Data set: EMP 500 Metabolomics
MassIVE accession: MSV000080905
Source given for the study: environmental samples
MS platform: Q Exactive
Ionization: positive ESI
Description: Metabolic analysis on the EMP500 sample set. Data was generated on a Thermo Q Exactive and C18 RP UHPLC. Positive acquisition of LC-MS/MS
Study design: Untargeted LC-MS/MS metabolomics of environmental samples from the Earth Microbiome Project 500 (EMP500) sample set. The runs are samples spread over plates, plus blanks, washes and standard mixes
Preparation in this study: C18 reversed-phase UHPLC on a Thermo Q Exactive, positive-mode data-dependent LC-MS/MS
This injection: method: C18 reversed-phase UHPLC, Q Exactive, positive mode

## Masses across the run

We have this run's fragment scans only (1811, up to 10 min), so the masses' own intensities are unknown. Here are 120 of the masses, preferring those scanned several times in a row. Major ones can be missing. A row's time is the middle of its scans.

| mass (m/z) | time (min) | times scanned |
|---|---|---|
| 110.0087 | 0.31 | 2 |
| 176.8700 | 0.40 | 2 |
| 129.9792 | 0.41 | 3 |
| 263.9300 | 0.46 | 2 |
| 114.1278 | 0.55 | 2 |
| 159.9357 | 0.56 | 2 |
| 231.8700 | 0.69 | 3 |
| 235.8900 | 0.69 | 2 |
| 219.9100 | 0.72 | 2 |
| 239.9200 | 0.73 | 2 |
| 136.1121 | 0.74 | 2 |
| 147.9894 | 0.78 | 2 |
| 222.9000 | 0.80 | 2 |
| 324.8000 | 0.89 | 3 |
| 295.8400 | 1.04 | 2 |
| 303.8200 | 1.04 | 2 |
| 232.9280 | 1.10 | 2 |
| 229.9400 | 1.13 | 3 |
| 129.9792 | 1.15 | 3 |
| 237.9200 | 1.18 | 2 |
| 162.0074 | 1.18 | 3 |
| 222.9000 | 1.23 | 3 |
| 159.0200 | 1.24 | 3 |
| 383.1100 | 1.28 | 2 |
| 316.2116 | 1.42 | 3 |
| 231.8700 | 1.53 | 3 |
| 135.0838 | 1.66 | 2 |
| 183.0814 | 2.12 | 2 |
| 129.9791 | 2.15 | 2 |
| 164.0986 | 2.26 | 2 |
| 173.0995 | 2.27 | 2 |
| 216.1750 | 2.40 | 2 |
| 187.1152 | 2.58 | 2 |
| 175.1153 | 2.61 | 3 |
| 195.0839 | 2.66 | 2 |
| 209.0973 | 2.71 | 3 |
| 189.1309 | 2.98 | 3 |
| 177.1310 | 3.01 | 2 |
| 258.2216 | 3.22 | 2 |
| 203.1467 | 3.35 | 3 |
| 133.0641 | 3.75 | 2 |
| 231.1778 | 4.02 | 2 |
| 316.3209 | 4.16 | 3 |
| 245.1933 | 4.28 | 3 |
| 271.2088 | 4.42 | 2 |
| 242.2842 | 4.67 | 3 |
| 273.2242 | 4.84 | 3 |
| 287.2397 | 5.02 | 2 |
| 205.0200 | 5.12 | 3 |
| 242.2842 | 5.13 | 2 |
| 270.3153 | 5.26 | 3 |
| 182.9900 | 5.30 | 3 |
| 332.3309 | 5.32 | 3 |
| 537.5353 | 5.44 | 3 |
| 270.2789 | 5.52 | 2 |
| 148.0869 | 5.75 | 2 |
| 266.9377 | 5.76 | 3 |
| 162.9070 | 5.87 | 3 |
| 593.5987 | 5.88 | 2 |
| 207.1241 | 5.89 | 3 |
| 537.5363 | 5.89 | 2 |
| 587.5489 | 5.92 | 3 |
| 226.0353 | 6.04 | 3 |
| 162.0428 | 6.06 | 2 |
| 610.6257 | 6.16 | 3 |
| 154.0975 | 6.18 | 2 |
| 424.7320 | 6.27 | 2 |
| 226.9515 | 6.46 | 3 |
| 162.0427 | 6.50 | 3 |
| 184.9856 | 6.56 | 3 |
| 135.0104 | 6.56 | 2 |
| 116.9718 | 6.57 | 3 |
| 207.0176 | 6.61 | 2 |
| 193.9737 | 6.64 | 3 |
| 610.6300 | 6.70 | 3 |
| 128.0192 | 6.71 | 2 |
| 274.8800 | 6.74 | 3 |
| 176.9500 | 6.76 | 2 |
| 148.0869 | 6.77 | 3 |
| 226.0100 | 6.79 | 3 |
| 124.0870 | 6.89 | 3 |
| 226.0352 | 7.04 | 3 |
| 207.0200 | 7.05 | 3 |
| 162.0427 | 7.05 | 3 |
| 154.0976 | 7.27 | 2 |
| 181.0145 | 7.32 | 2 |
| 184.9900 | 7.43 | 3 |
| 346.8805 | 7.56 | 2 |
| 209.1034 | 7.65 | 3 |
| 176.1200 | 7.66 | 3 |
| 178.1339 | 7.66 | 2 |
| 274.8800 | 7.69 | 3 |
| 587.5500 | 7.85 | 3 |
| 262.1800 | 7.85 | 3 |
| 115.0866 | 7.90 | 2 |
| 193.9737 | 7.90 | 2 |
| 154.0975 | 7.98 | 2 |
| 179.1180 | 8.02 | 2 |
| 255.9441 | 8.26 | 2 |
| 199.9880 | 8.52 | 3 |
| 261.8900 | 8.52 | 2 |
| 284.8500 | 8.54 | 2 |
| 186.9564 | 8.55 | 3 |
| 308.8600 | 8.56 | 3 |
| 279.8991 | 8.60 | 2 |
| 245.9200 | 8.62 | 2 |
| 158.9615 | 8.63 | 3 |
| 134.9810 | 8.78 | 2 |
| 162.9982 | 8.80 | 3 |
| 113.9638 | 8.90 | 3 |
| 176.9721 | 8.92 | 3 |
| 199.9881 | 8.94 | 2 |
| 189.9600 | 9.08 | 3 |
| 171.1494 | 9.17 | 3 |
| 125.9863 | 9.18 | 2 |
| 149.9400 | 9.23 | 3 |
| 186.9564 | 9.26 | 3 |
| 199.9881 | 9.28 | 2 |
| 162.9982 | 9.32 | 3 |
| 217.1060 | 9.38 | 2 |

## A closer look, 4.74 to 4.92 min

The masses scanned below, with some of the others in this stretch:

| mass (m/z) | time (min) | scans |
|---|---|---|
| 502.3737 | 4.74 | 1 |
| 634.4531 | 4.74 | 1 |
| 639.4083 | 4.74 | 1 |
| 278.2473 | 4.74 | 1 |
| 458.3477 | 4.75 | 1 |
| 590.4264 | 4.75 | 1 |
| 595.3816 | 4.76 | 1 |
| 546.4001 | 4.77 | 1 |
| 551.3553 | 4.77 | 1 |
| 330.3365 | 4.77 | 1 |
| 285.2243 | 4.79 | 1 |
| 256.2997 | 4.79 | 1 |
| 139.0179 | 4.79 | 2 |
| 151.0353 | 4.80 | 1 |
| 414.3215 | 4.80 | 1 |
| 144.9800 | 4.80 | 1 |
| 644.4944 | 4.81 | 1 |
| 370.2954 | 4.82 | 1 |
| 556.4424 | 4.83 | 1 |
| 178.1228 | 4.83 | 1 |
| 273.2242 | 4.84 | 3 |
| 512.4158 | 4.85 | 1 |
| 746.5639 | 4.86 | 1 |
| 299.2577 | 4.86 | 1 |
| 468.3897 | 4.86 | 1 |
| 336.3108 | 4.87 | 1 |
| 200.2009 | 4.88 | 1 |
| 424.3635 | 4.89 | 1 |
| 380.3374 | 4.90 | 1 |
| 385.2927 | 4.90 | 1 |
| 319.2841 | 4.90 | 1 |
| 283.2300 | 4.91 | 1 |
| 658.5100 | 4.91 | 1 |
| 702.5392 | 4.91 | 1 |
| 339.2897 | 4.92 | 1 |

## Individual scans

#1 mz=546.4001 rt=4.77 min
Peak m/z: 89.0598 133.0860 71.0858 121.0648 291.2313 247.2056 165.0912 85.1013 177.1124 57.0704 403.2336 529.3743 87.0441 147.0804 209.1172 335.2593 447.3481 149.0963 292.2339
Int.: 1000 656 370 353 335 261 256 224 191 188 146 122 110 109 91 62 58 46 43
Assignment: [M+NH4]+ of C29H52O8; a weak lead is CCCCCCCCCc1ccc(OCCOCCOCCOCCOCCOCCOCCO)cc1 or something close to it. (p = 0.52). Likely class: Benzene and substituted derivatives.
Candidates for C29H52O8 [M+NH4]+, with the chance of each: CCCCCCCCCc1ccc(OCCOCCOCCOCCOCCOCCOCCO)cc1: 22% | CCCCCCC(C)(C)c1ccc(OCCOCCOCCOCCOCCOCCOCCO)cc1: 18% | other: 60%
Peak assignments: 529.3743 C29H53O8+ (NH3 lost) | 447.3481 C28H47O4+ | 403.2336 C20H35O8+ | 291.2313 C19H31O2+ | 247.2056 C17H27O+ | 209.1172 C12H17O3+ | 165.0912 C10H13O2+ | 149.0963 C10H13O+ | 147.0804 C10H11O+ | 121.0648 C8H9O+ | 87.0441 C4H7O2+ | 85.1013 C6H13+ | 71.0858 C5H11+ | 57.0704 C4H9+

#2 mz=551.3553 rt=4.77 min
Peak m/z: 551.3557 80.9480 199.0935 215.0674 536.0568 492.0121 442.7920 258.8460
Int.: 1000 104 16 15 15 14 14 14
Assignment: Elutes with scan 1, and together they fit one molecule, C29H52O8, as [M+NH4]+ there and [M+Na]+ here. So this ion is probably C29H52NaO8+.

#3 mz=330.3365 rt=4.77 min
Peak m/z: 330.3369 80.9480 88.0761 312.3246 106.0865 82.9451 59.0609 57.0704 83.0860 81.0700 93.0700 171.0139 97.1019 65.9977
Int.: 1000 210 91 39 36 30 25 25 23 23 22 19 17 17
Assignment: Ion formula probably C20H44NO2+.

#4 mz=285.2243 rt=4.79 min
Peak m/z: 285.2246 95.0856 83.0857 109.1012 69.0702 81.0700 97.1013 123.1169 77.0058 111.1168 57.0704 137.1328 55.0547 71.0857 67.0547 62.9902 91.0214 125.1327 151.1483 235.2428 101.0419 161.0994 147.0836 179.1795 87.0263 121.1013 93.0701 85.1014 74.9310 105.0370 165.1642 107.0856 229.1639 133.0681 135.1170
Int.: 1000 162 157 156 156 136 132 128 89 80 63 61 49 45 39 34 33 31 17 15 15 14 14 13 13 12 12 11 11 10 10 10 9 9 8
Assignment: Low-mass fragments fit 165.1642 C12H21+, 151.1483 C11H19+, 137.1328 C10H17+, 125.1327 C9H17+, 123.1169 C9H15+, 111.1168 C8H15+, 109.1012 C8H13+, 97.1013 C7H13+, 95.0856 C7H11+, 85.1014 C6H13+, 83.0857 C6H11+, 81.0700 C6H9+, 71.0857 C5H11+, 69.0702 C5H9+, 67.0547 C5H7+, 57.0704 C4H9+, 55.0547 C4H7+. Formula candidates: C17H33OS+ 0.26. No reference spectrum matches.

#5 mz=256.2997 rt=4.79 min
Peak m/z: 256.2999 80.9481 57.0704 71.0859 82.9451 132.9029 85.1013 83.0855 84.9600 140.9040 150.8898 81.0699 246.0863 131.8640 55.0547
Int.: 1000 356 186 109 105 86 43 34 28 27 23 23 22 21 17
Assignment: Ion formula C17H38N+; adduct and structure open.

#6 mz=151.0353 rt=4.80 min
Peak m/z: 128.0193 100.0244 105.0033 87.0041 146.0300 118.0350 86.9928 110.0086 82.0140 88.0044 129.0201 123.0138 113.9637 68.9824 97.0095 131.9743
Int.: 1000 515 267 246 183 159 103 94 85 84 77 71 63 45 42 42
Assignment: Reads as magnesium adduct ion (MgC5H7N2O2+). (p = 0.81)

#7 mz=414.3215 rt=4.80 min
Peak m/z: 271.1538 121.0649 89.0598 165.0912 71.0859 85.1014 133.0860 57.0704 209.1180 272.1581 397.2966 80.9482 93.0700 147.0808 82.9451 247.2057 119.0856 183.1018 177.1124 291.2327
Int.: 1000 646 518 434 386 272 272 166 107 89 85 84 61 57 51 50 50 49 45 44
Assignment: [M+NH4]+ of C23H40O5; a weak lead is nonoxynol 4, CCCCCCCCCc1ccc(OCCOCCOCCOCCO)cc1 or something close to it. (p = 0.51).
Peak assignments: 397.2966 C23H41O5+ (NH3 lost) | 271.1538 C14H23O5+ | 209.1180 C12H17O3+ | 183.1018 C10H15O3+ | 165.0912 C10H13O2+ | 147.0808 C10H11O+ | 121.0649 C8H9O+ | 119.0856 C9H11+ | 93.0700 C7H9+ | 85.1014 C6H13+ | 71.0859 C5H11+ | 57.0704 C4H9+

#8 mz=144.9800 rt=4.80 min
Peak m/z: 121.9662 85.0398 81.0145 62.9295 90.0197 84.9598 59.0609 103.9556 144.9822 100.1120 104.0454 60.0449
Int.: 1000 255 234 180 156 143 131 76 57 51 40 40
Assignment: Mass differences fit C2H4O2 to 84.9598. No formula scored well. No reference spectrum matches.

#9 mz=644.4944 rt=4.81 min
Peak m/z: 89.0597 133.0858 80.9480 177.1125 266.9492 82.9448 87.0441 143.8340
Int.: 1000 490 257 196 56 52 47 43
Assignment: [M+NH4]+ of C32H66O11; a weak lead is CCCCCCCCCCCCOCCOCCOCCOCCOCCOCCOCCOCCOCCOCCO or something close to it. (p = 0.62). Likely class: Organooxygen compounds.
Peak assignments: 177.1125 C8H17O4+ | 133.0858 C6H13O3+ | 89.0597 C4H9O2+ | 87.0441 C4H7O2+

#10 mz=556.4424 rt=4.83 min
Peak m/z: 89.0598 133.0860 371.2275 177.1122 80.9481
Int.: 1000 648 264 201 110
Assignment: [M+NH4]+ of C28H58O9; probably Octaethylene glycol monododecyl ether, CCCCCCCCCCCCOCCOCCOCCOCCOCCOCCOCCOCCO or a near isomer. (p = 0.75). Likely class: Organooxygen compounds.
Peak assignments: 371.2275 C16H35O9+ | 177.1122 C8H17O4+ | 133.0860 C6H13O3+ | 89.0598 C4H9O2+

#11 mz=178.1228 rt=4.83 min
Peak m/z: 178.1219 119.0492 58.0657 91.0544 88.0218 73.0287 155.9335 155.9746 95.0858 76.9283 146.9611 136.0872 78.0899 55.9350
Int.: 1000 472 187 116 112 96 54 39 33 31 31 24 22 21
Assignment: Ion formula C11H16NO+; adduct and structure open. (p = 1.00).
Candidates for C11H16NO [M]+, with the chance of each: trimethyl(phenacyl)azanium, C[N+](C)(C)CC(=O)c1ccccc1: 40% | (2-formylphenyl)methyl-trimethylazanium, C[N+](C)(C)Cc1ccccc1C=O: 14% | (3-formylphenyl)methyl-trimethylazanium, C[N+](C)(C)Cc1cccc(C=O)c1: 10% | (4-formylphenyl)methyl-trimethylazanium, C[N+](C)(C)Cc1ccc(C=O)cc1: 3% | other: 33%
Peak assignments: 178.1219 precursor | 119.0492 C8H7O+ (C3H9N lost) | 95.0858 C7H11+ (C4H5NO lost) | 91.0544 C7H7+ (C4H9NO lost) | 58.0657 C3H8N+

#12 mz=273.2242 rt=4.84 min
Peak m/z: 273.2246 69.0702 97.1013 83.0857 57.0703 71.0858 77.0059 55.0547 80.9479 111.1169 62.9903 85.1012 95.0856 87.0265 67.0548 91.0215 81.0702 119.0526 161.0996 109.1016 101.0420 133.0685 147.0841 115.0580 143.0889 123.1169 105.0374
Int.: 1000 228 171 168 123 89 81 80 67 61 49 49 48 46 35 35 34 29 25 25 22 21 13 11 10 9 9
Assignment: Low-mass fragments fit 111.1169 C8H15+, 97.1013 C7H13+, 85.1012 C6H13+, 83.0857 C6H11+, 71.0858 C5H11+, 69.0702 C5H9+, 67.0548 C5H7+, 57.0703 C4H9+, 55.0547 C4H7+. Formula candidates: C16H33OS+ 0.40. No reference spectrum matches.

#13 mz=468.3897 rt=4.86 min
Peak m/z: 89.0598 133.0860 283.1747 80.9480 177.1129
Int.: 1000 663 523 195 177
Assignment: Ion C24H54NO7+, likely [M+NH4]+ of C24H50O7; structure open. (p = 0.88).
Candidates for C24H50O7 [M+NH4]+, with the chance of each: Hexaethylene glycol monododecyl ether, CCCCCCCCCCCCOCCOCCOCCOCCOCCOCCO: 15% | CCCCCCCCCCC(C)OCCOCCOCCOCCOCCOCCO (in silico): 5% | CCCCCCCC(CCCC)OCCOCCOCCOCCOCCOCCO: 4% | other: 76%
Peak assignments: 283.1747 C12H27O7+

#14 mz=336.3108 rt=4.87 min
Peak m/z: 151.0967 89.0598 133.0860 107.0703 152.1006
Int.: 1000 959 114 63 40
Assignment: [M+NH4]+ of C18H38O4; probably Triethylene Glycol Monododecyl Ether, CCCCCCCCCCCCOCCOCCOCCO or a near isomer. (p = 0.78). Likely class: Organooxygen compounds.
Peak assignments: 151.0967 C6H15O4+ | 107.0703 C4H11O3+

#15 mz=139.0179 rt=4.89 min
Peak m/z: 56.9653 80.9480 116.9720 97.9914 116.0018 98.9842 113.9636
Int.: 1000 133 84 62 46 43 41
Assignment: Reads as inorganic or metal-containing ion. (p = 0.80)

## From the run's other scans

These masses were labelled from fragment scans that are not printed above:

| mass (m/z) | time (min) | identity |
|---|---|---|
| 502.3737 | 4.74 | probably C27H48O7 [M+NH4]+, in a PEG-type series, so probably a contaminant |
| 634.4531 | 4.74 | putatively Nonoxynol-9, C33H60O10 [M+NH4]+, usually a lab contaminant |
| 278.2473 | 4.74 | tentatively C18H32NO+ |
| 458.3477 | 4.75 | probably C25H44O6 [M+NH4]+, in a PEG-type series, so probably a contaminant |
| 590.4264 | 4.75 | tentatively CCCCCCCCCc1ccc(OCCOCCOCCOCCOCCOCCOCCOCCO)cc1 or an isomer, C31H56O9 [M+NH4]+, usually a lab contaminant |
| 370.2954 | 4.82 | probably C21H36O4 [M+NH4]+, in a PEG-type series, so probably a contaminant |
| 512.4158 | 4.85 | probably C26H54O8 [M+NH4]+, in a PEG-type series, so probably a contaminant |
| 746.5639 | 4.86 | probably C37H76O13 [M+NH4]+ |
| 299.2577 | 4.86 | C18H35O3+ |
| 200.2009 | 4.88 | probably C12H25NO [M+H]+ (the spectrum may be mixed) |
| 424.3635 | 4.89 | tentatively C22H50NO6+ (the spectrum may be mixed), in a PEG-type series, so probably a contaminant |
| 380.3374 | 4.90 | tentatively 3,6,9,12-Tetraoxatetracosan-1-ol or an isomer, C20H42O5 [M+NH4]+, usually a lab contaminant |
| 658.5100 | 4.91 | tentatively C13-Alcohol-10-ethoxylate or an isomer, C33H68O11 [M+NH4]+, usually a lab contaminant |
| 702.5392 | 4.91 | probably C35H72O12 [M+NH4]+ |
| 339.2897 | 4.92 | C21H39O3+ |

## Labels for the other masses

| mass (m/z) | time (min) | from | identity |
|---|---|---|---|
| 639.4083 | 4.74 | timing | probably [M+Na]+ of the molecule that gives 634.4531 (putatively Nonoxynol-9), usually a lab contaminant |
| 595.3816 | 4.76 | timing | probably [M+Na]+ of the molecule that gives 590.4264 (tentatively CCCCCCCCCc1ccc(OCCOCCOCCOCCOCCOCCOCCOCCO)cc1 or an isomer), usually a lab contaminant |
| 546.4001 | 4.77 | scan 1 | tentatively CCCCCCCCCc1ccc(OCCOCCOCCOCCOCCOCCOCCO)cc1 or an isomer, C29H52O8 [M+NH4]+, usually a lab contaminant |
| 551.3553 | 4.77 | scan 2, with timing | probably [M+Na]+ of the molecule that gives 546.4001 (tentatively CCCCCCCCCc1ccc(OCCOCCOCCOCCOCCOCCOCCO)cc1 or an isomer), usually a lab contaminant |
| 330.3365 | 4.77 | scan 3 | tentatively C20H44NO2+ |
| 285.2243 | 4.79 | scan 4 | not assigned |
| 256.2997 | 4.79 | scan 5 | probably C17H38N+ |
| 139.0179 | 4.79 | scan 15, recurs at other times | probably an inorganic or metal-containing ion (perhaps background, or a peak's tail) |
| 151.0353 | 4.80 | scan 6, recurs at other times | probably a magnesium adduct ion (perhaps background, or a peak's tail) |
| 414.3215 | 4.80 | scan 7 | tentatively nonoxynol 4 or an isomer, C23H40O5 [M+NH4]+, usually a lab contaminant |
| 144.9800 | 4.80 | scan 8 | not assigned |
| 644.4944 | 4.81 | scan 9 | tentatively CCCCCCCCCCCCOCCOCCOCCOCCOCCOCCOCCOCCOCCOCCO or an isomer, C32H66O11 [M+NH4]+, usually a lab contaminant |
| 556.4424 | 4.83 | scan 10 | likely Octaethylene glycol monododecyl ether or an isomer, C28H58O9 [M+NH4]+, usually a lab contaminant |
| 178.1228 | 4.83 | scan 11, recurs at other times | C11H16NO+ (perhaps background, or a peak's tail) |
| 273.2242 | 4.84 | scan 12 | not assigned |
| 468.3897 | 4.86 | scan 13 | probably C24H50O7 [M+NH4]+, in a PEG-type series, so probably a contaminant |
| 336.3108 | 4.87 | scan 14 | likely Triethylene Glycol Monododecyl Ether or an isomer, C18H38O4 [M+NH4]+, usually a lab contaminant |
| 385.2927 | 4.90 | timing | probably [M+Na]+ of the molecule that gives 380.3374 (tentatively 3,6,9,12-Tetraoxatetracosan-1-ol or an isomer), usually a lab contaminant |
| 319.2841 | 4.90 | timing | probably [M+H]+ of the molecule that gives 336.3108 (likely Triethylene Glycol Monododecyl Ether or an isomer), usually a lab contaminant |
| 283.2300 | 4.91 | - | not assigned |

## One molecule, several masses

- At 4.74 min, 2 masses probably come from one molecule, putatively Nonoxynol-9 (C33H60O10), usually a lab contaminant: 634.4531 [M+NH4]+ and 639.4083 [M+Na]+.
- At 4.75 min, 2 masses probably come from one molecule, tentatively CCCCCCCCCc1ccc(OCCOCCOCCOCCOCCOCCOCCOCCO)cc1 or an isomer (C31H56O9), usually a lab contaminant: 590.4264 [M+NH4]+ and 595.3816 [M+Na]+.
- At 4.77 min, 2 masses probably come from one molecule, tentatively CCCCCCCCCc1ccc(OCCOCCOCCOCCOCCOCCOCCO)cc1 or an isomer (C29H52O8), usually a lab contaminant: 546.4001 [M+NH4]+ and 551.3553 [M+Na]+.
- At 4.87 min, 2 masses probably come from one molecule, likely Triethylene Glycol Monododecyl Ether or an isomer (C18H38O4), usually a lab contaminant: 336.3108 [M+NH4]+ and 319.2841 [M+H]+.
- At 4.90 min, 2 masses probably come from one molecule, tentatively 3,6,9,12-Tetraoxatetracosan-1-ol or an isomer (C20H42O5), usually a lab contaminant: 380.3374 [M+NH4]+ and 385.2927 [M+Na]+.